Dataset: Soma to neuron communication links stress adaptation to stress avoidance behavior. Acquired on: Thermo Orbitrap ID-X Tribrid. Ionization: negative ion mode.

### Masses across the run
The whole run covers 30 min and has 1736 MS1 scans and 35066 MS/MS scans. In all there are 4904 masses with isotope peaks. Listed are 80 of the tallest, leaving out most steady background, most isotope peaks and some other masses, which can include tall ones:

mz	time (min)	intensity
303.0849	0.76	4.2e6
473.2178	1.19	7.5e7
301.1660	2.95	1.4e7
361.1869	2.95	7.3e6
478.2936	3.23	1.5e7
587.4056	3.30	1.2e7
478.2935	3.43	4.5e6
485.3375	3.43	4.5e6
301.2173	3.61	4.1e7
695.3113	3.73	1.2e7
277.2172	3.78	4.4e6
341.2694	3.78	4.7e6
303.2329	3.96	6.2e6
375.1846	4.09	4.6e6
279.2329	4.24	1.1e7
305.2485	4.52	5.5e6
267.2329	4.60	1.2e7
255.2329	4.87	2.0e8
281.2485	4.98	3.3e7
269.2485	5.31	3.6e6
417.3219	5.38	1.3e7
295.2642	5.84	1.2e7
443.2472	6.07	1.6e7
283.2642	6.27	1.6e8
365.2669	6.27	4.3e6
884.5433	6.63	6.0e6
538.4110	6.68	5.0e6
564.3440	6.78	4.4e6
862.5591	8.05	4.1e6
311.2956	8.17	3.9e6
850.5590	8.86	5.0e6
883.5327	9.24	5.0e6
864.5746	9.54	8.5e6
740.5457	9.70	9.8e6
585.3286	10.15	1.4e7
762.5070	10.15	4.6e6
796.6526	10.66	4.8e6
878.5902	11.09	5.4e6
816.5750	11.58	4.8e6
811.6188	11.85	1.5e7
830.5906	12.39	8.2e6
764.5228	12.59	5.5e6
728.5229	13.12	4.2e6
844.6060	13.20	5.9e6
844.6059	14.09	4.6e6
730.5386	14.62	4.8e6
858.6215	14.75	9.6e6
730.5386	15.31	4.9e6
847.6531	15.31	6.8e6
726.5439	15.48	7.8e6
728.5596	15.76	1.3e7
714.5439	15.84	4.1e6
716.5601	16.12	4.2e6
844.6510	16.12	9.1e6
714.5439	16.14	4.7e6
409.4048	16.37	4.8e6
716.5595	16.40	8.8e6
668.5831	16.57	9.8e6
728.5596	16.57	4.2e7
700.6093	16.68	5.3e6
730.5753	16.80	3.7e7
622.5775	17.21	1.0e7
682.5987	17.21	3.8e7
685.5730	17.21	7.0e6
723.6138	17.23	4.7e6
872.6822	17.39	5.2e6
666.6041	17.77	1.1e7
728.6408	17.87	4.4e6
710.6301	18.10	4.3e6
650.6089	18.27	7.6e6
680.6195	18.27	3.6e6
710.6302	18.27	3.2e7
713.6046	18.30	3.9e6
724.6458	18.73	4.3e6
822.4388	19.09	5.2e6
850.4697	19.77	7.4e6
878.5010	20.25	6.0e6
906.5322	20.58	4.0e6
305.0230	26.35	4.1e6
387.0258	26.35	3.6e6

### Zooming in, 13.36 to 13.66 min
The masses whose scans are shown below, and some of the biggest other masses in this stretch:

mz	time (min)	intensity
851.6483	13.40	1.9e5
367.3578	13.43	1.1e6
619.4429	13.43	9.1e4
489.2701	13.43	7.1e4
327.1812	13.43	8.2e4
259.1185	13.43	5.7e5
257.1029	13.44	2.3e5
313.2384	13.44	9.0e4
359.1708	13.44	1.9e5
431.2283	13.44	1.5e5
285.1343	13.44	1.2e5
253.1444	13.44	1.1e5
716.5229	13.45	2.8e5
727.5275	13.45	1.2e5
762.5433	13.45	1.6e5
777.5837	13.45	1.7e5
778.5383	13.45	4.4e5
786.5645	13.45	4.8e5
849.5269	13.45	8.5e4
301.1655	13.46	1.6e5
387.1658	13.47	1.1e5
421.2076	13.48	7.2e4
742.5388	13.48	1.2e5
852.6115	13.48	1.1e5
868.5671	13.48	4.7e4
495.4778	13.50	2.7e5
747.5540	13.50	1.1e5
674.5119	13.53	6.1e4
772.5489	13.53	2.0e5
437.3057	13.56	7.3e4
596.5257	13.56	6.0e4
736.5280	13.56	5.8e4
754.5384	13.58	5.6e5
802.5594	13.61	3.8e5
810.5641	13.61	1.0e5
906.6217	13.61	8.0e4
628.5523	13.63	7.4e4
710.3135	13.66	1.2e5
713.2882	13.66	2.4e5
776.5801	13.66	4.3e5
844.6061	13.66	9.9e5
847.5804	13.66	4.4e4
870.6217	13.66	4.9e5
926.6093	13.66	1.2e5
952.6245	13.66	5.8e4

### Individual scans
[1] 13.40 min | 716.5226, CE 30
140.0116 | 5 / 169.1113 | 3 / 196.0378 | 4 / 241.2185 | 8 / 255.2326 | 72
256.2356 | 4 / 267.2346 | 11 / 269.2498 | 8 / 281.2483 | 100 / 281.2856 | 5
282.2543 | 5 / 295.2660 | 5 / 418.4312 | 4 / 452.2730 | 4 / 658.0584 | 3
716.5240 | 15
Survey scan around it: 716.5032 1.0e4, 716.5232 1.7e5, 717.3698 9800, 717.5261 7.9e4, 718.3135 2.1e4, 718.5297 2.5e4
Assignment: phosphatidylethanolamine; PE 16:0_18:1; C39H76NO8P; [M-H]-.
Fragment ions:
  716.5240: precursor
  281.2856: C19H37O-
  281.2483: C18H33O2-
  255.2326: C16H31O2-
  196.0378: C5H11NO5P-
  140.0116: C2H7NO4P-

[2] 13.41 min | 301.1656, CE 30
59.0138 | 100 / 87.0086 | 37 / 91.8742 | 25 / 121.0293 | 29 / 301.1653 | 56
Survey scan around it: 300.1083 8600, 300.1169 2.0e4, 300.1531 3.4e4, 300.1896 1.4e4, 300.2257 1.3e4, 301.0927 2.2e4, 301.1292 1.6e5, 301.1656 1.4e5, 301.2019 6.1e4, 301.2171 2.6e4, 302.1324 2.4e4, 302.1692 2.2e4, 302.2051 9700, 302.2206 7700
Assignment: The ion is C15H25O6-.
Fragment ions:
  301.1653: precursor
  121.0293: C7H5O2-
  87.0086: C3H3O3-
  59.0138: C2H3O2-

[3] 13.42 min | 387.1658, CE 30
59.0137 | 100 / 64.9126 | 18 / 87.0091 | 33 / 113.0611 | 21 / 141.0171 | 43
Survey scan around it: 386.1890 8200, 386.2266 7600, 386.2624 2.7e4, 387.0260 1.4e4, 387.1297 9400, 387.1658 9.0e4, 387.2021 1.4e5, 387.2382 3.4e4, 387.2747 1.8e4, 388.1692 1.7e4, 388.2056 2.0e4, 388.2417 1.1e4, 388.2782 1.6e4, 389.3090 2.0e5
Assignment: The ion is C18H27O9-.
Fragment ions:
  113.0611: C6H9O2-
  87.0091: C3H3O3-
  59.0137: C2H3O2-

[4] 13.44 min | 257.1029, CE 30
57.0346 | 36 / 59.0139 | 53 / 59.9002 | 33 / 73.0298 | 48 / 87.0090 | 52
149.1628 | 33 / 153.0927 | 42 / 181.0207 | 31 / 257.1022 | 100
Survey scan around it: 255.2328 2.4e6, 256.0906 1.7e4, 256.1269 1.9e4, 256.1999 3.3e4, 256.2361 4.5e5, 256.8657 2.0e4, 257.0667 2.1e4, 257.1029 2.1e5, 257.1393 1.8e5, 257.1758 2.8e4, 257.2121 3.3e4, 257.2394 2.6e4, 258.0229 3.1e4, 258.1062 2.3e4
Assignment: The ion is C12H17O6-.
Fragment ions:
  257.1022: precursor
  153.0927: C9H13O2-
  87.0090: C3H3O3-
  73.0298: C3H5O2-
  59.0139: C2H3O2-
  57.0346: C3H5O-

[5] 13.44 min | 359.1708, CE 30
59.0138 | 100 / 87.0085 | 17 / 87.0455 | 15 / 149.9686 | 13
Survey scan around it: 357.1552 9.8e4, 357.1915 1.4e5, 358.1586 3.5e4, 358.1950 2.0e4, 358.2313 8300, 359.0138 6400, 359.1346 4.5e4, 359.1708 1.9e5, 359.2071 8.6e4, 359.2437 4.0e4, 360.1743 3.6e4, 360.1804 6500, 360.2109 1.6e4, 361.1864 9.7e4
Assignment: The ion is C17H27O8-.
Fragment ions:
  87.0455: C4H7O2-
  87.0085: C3H3O3-
  59.0138: C2H3O2-

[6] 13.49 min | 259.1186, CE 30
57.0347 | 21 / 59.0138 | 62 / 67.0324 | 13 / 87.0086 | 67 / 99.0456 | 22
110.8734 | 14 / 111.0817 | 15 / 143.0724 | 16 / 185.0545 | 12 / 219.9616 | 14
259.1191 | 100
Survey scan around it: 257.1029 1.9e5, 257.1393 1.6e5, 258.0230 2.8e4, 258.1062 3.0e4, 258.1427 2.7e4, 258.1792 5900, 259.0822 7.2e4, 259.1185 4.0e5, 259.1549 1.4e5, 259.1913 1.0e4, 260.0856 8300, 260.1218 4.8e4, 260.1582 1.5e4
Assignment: The ion is C12H19O6-.
Fragment ions:
  259.1191: precursor
  111.0817: C7H11O-
  99.0456: C5H7O2-
  87.0086: C3H3O3-
  59.0138: C2H3O2-
  57.0347: C3H5O-

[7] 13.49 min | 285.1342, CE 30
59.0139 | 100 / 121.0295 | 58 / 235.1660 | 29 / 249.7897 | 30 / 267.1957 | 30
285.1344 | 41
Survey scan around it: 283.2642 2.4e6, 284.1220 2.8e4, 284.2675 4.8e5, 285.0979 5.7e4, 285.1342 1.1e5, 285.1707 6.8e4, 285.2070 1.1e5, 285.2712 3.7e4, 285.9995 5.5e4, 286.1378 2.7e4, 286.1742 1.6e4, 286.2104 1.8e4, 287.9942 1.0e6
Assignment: Best ion formula, uncertain: C14H21O6-. The spectrum may be mixed.
Fragment ions:
  285.1344: precursor
  121.0295: C7H5O2-
  59.0139: C2H3O2-

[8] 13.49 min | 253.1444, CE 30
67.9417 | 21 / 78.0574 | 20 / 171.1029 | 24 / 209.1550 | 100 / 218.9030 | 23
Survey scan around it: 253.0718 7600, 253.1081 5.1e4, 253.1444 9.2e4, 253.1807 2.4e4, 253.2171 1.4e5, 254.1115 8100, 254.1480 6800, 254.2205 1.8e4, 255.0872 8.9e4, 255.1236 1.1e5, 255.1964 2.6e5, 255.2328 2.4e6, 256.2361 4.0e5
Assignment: C14H21O4-; most likely C14H22O4 as [M-H]-. No structure assigned. The spectrum may be mixed.
Structure candidates for C14H22O4 [M-H]-, most likely first:
  0.26 C=C1C(=O)OC(CCCCCCCC)C1C(=O)O
  0.06 4-methyl-2-octyl-5-oxo-2H-furan-3-carboxylic acid, CCCCCCCCC1OC(=O)C(C)=C1C(=O)O
  0.68 not listed
Fragment ions:
  209.1550: C13H21O2- loss of CO2
  171.1029: C9H15O3- loss of C5H6O

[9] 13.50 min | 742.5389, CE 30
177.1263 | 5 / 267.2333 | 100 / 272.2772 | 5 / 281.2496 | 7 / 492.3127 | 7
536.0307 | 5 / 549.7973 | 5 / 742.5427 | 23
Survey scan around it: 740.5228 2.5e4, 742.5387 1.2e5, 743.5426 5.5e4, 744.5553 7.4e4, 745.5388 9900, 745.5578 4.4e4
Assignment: C41H77NO8P-; most likely C41H78NO8P as [M-H]-. No structure assigned.
Fragment ions:
  742.5427: precursor
  281.2496: C18H33O2-
  267.2333: C17H31O2-

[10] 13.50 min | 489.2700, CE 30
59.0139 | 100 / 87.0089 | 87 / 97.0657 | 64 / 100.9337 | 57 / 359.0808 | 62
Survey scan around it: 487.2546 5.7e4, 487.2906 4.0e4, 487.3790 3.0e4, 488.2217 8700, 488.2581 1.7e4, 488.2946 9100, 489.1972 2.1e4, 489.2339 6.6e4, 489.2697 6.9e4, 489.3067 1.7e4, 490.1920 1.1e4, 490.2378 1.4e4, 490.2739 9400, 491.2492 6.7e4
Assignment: Best ion formula, uncertain: C24H41O10-. This ion alone may not settle the call. The spectrum may be mixed.
Fragment ions:
  97.0657: C6H9O-
  87.0089: C3H3O3-
  59.0139: C2H3O2-

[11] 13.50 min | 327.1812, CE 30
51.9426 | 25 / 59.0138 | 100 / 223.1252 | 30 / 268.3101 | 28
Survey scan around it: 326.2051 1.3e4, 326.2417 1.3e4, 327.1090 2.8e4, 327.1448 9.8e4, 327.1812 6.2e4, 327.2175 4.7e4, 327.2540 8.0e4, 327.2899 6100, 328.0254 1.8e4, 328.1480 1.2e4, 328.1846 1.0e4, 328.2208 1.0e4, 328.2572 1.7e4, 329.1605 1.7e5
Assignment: Best ion formula, uncertain: C17H27O6-. The spectrum may be mixed.
Fragment ions:
  59.0138: C2H3O2-

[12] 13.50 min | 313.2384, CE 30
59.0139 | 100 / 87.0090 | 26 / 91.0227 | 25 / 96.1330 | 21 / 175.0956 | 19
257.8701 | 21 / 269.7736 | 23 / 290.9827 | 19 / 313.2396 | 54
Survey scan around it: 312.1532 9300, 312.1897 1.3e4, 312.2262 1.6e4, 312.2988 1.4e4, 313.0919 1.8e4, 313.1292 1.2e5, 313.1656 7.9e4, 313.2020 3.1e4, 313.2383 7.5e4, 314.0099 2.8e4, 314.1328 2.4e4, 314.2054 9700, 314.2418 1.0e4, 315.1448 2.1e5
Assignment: Best ion formula, uncertain: C18H33O4-. This scan alone may not settle the call. The spectrum may be mixed.

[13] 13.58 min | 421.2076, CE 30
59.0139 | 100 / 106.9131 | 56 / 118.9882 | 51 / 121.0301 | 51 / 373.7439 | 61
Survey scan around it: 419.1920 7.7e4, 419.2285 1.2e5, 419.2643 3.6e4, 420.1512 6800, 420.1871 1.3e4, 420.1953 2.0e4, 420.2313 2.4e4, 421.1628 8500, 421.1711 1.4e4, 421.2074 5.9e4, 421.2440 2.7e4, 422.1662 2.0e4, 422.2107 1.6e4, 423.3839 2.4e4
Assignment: Best ion formula, uncertain: C19H33O10-. This scan alone may not settle the call. Much of the strong signal is not assigned to this ion.

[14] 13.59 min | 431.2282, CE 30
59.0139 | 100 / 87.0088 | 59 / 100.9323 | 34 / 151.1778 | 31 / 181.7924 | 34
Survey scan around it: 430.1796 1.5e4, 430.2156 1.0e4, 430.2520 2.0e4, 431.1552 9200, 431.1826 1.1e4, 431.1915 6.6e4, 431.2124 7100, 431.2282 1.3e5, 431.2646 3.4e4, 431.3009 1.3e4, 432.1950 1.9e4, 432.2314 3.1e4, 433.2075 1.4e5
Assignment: Best ion formula, uncertain: C21H35O9-. The spectrum may be mixed.
Fragment ions:
  87.0088: C3H3O3-
  59.0139: C2H3O2-

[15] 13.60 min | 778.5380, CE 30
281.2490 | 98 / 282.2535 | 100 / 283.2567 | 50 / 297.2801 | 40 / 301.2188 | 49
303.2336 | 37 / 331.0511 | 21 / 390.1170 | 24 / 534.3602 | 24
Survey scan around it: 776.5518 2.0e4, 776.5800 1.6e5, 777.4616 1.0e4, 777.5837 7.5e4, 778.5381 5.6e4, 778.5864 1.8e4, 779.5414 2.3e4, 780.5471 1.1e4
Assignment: The ion is C44H77NO8P-. Class: Glycerophospholipids.
Fragment ions:
  303.2336: C20H31O2-
  297.2801: C19H37O2-
  281.2490: C18H33O2-

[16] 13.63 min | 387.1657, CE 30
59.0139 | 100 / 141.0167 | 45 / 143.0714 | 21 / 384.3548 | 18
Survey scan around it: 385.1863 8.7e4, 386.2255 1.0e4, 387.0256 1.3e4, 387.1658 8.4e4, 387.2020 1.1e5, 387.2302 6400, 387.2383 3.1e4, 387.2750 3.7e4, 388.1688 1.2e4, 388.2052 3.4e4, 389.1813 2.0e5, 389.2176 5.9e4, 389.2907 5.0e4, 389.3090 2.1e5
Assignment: Best ion formula, uncertain: C18H27O9-. The spectrum may be mixed.
Fragment ions:
  143.0714: C7H11O3-
  59.0139: C2H3O2-

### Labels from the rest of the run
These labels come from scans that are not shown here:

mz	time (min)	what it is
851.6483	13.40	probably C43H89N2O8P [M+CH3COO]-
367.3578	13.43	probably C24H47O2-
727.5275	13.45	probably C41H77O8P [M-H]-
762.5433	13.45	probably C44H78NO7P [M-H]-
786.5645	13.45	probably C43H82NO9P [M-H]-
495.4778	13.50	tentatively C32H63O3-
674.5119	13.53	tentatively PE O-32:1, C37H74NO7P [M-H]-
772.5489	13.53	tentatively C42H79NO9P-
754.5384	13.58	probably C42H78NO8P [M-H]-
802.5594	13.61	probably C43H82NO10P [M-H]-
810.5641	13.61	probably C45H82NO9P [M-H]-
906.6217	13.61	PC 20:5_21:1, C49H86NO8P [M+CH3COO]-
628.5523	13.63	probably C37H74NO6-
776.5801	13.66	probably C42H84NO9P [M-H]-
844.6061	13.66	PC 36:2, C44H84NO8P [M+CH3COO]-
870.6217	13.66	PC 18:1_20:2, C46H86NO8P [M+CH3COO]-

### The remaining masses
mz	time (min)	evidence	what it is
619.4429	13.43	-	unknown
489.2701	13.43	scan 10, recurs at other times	tentatively C24H41O10- (the spectrum may be mixed) (perhaps background, or a peak's tail)
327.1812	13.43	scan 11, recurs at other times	tentatively C17H27O6- (the spectrum may be mixed) (perhaps background, or a peak's tail)
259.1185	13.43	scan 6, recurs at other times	C12H19O6- (perhaps background, or a peak's tail)
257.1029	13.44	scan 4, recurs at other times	C12H17O6- (perhaps background, or a peak's tail)
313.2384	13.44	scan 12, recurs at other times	tentatively C18H33O4- (the spectrum may be mixed) (perhaps background, or a peak's tail)
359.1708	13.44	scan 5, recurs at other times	C17H27O8- (perhaps background, or a peak's tail)
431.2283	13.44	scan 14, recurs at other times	tentatively C21H35O9- (the spectrum may be mixed) (perhaps background, or a peak's tail)
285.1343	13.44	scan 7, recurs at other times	tentatively C14H21O6- (the spectrum may be mixed) (perhaps background, or a peak's tail)
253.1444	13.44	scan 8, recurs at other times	probably C14H22O4 [M-H]- (the spectrum may be mixed) (perhaps background, or a peak's tail)
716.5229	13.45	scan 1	PE 16:0_18:1, C39H76NO8P [M-H]-
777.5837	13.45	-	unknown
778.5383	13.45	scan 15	C44H77NO8P-
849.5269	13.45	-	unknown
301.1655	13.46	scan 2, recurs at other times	C15H25O6- (perhaps background, or a peak's tail)
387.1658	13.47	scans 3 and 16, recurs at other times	C18H27O9- (perhaps background, or a peak's tail)
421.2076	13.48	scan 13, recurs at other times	tentatively C19H33O10- (the spectrum may be mixed) (perhaps background, or a peak's tail)
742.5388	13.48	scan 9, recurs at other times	probably C41H78NO8P [M-H]- (perhaps background, or a peak's tail)
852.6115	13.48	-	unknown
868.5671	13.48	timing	probably [M-H+CH3COONa]- of the molecule that gives 786.5645 (C43H82NO9P)
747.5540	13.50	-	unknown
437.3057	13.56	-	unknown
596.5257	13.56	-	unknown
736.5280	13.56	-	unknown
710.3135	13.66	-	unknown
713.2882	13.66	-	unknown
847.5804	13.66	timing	probably [M+NO3]- of the molecule that gives 844.6061 (PC 36:2)
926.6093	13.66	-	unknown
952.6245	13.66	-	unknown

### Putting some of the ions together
- At 13.45 min, 2 masses probably come from one molecule, C43H82NO9P: 786.5645 [M-H]- and 868.5671 [M-H+CH3COONa]-.
- At 13.66 min, 2 masses probably come from one molecule, PC 36:2 (C44H84NO8P): 844.6061 [M+CH3COO]- and 847.5804 [M+NO3]-.